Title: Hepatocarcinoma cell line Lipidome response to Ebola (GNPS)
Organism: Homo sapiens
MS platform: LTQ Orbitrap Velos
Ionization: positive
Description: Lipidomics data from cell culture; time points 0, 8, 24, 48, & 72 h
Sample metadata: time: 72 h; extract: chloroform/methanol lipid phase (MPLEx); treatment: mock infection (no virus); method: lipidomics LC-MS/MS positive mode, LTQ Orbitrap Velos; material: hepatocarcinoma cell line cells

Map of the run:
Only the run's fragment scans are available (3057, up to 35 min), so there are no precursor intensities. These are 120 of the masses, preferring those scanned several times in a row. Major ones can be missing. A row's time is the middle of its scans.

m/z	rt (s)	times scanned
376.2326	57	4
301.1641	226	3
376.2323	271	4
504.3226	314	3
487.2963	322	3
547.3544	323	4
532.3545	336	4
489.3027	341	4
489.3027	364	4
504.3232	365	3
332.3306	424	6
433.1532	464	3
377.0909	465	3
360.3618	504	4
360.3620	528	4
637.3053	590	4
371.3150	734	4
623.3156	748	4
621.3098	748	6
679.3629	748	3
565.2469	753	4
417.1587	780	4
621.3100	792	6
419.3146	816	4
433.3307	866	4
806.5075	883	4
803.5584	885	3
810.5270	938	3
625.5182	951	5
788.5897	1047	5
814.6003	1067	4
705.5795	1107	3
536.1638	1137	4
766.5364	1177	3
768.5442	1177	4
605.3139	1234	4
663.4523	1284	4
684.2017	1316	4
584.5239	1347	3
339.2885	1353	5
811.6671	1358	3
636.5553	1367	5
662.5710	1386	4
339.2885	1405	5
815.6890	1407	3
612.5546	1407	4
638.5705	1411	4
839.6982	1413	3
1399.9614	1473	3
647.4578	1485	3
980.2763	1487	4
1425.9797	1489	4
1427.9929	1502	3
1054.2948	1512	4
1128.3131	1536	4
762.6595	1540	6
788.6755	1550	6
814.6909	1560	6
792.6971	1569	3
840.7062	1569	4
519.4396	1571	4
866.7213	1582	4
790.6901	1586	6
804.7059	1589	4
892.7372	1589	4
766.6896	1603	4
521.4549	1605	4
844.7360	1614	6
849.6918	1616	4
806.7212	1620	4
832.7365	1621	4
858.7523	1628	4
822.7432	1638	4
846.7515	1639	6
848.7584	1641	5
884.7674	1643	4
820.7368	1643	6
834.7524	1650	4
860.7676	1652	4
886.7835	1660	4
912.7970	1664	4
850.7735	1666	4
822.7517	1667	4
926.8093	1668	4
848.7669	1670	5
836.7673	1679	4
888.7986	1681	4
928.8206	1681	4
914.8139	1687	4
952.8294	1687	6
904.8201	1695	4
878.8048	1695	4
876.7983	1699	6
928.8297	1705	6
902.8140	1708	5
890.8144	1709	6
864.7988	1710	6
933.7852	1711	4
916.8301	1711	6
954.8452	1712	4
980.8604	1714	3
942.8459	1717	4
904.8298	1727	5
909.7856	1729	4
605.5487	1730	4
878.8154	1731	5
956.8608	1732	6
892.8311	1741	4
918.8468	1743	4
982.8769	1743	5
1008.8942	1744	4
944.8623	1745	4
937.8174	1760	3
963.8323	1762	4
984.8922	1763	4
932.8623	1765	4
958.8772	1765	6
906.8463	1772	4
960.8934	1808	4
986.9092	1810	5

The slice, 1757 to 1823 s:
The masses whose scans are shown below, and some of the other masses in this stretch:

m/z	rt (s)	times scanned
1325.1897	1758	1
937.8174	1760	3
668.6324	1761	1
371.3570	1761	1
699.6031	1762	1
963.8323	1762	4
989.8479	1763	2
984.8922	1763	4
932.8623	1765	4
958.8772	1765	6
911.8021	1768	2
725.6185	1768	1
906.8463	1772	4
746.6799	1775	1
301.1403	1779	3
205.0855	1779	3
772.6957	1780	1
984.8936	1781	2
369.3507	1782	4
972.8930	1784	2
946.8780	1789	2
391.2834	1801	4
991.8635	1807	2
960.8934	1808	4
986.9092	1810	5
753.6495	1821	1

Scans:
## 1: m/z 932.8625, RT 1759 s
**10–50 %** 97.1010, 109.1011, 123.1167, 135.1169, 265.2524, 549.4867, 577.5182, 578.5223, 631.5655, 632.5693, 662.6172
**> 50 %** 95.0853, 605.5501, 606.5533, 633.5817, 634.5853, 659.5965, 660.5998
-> Fragments: 633.5817 C41H77O4+, 95.0853 C7H11+. [M+NH4]+ of TG 56:2, C59H110O6 (rule-based lipid annotation).

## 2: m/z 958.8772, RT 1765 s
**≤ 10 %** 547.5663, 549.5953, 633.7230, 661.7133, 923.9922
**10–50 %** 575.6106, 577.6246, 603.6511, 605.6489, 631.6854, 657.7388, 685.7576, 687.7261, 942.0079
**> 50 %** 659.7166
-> Fragment formulas: 685.7576 C49H97+, 575.6106 C40H79O+. Ion formula probably C61H116NO6+.

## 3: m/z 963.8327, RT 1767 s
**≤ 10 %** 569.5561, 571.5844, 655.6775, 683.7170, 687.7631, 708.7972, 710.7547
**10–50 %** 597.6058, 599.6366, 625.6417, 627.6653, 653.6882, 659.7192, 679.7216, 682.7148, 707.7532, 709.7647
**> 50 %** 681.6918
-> Ion formula probably C61H112NaO6+. This scan alone may not settle the call.

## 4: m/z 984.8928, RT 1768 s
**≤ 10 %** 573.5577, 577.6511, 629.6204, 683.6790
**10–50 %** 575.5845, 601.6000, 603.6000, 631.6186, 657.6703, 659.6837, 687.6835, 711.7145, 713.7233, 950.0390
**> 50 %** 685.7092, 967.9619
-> Ion formula C63H118NO6+; adduct and structure open.

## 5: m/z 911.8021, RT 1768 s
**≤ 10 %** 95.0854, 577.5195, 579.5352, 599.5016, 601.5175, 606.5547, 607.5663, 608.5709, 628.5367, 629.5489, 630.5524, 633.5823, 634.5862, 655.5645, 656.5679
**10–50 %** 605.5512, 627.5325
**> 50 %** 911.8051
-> Assigned ions: 655.5645 C41H76NaO4+, 633.5823 C41H77O4+, 627.5325 C39H72NaO4+, 607.5663 C39H75O4+, 605.5512 C39H73O4+, 599.5016 C37H68NaO4+. C57H108NaO6+; most likely C57H108O6 as [M+Na]+. No structure assigned.

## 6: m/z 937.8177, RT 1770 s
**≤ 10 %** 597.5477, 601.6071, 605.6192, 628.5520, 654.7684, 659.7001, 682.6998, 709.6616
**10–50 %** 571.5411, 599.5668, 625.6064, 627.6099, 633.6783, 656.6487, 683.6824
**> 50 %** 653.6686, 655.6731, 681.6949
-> Comes out with scan 1, and together they fit one molecule, C59H110O6, as [M+NH4]+ there and [M+Na]+ here. That would make the ion C59H110NaO6+.

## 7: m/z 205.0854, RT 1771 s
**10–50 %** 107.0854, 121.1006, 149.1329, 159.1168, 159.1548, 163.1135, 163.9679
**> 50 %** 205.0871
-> Ion formula probably C12H13O3+. This scan alone may not settle the call.

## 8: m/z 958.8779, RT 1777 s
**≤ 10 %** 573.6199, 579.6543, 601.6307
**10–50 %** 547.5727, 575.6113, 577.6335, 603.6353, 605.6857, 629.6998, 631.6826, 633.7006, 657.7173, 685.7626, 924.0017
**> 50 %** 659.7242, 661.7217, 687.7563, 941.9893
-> Fragment formulas: 661.7217 C46H93O+, 601.6307 C42H81O+, 575.6113 C40H79O+. Ion formula probably C61H116NO6+.

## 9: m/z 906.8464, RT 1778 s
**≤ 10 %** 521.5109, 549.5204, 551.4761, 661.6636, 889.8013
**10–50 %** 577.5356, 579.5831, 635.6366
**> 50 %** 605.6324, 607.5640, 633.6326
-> Elutes with scan 5, and the two masses fit one molecule, C57H108O6, as [M+Na]+ there and [M+NH4]+ here. So this ion is probably C57H112NO6+.

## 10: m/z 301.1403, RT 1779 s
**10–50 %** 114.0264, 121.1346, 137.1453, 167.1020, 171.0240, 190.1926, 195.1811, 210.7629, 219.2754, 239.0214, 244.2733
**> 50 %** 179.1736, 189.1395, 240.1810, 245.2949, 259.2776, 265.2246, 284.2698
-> Ion formula probably C16H22NaO4+. This scan alone may not settle the call. Some main peaks are unassigned, so the spectrum may be mixed.

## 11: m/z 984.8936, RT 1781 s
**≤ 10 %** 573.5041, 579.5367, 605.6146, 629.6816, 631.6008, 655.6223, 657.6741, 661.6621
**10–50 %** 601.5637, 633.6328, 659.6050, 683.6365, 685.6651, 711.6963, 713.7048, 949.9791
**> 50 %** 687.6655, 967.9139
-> Assigned ions: 687.6655 C46H87O3+, 683.6365 C46H83O3+, 633.6328 C46H81+. Ion formula probably C63H118NO6+.

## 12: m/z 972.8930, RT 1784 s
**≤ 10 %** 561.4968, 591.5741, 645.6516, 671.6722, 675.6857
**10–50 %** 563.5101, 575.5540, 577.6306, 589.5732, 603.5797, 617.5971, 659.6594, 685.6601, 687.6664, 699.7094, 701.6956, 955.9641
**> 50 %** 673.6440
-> Peaks explained: 687.6664 C46H87O3+, 577.6306 C40H81O+. Ion formula probably C62H118NO6+.

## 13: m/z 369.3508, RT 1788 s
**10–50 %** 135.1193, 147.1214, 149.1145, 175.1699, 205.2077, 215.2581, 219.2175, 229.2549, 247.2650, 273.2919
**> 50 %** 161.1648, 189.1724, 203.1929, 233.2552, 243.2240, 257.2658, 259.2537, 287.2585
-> Ion formula C27H45+; adduct and structure open. This scan alone may not settle the call. Some main peaks are unassigned, so the spectrum may be mixed.

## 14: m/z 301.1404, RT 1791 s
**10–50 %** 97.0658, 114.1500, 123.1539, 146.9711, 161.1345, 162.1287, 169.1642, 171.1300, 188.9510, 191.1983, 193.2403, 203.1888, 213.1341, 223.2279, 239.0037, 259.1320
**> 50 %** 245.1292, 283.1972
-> Ion formula probably C16H22NaO4+. This scan alone may not settle the call. Some main peaks are unassigned, so the spectrum may be mixed.

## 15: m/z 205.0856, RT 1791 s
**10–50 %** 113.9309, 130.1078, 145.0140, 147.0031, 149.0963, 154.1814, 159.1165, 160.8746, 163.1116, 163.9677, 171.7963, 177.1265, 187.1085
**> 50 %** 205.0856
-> Ion formula probably C12H13O3+. This scan alone may not settle the call.

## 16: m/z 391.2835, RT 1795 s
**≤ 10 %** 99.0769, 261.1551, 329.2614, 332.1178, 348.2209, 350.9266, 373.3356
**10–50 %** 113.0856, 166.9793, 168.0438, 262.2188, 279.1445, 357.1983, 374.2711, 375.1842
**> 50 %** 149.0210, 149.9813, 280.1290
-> Ion formula probably C24H39O4+. Some main peaks are unassigned, so the spectrum may be mixed.

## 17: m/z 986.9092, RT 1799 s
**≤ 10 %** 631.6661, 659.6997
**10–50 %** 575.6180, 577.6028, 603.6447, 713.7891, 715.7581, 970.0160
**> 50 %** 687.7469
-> Ion formula probably C63H120NO6+.

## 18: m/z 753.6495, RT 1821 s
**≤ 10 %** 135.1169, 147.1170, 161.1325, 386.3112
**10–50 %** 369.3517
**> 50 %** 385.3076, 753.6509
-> Fragment formulas: 385.3076 C24H42NaO2+, 369.3517 C27H45+, 161.1325 C12H17+, 147.1170 C11H15+. Tentatively the lipid CE 24:3 (C51H86O2, [M+Na]+).

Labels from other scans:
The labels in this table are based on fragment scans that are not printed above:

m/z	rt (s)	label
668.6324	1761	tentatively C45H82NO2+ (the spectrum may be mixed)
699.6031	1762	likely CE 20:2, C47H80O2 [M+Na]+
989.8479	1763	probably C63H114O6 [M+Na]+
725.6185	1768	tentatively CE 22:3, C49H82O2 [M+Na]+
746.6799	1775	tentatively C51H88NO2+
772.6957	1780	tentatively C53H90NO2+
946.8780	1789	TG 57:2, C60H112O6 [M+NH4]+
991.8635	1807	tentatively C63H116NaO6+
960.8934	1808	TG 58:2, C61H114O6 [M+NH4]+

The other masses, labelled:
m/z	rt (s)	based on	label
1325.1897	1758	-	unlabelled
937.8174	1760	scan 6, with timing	probably [M+Na]+ of the molecule that gives 932.8623 (TG 56:2)
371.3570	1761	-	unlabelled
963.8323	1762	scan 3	tentatively C61H112NaO6+
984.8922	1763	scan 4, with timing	probably [M+NH4]+ of the molecule that gives 989.8479 (C63H114O6)
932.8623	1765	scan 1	TG 56:2, C59H110O6 [M+NH4]+
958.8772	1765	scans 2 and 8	tentatively C61H116NO6+
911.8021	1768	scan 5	probably C57H108O6 [M+Na]+
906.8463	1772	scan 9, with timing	probably [M+NH4]+ of the molecule that gives 911.8021 (C57H108O6)
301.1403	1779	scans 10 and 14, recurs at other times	tentatively C16H22NaO4+ (the spectrum may be mixed) (perhaps background, or a peak's tail)
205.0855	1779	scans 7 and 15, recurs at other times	tentatively C12H13O3+ (perhaps background, or a peak's tail)
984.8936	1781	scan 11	tentatively C63H118NO6+
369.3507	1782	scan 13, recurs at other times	probably C27H45+ (the spectrum may be mixed) (perhaps background, or a peak's tail)
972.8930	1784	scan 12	tentatively C62H118NO6+
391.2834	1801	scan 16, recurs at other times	tentatively C24H39O4+ (the spectrum may be mixed) (perhaps background, or a peak's tail)
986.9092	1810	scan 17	tentatively C63H120NO6+
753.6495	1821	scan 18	tentatively CE 24:3, C51H86O2 [M+Na]+

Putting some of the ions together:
- At 1763 s, 2 masses probably come from one molecule, C63H114O6: 989.8479 [M+Na]+ and 984.8922 [M+NH4]+.
- At 1765 s, 2 masses probably come from one molecule, TG 56:2 (C59H110O6): 932.8623 [M+NH4]+ and 937.8174 [M+Na]+.
- At 1768 s, 2 masses probably come from one molecule, C57H108O6: 911.8021 [M+Na]+ and 906.8463 [M+NH4]+.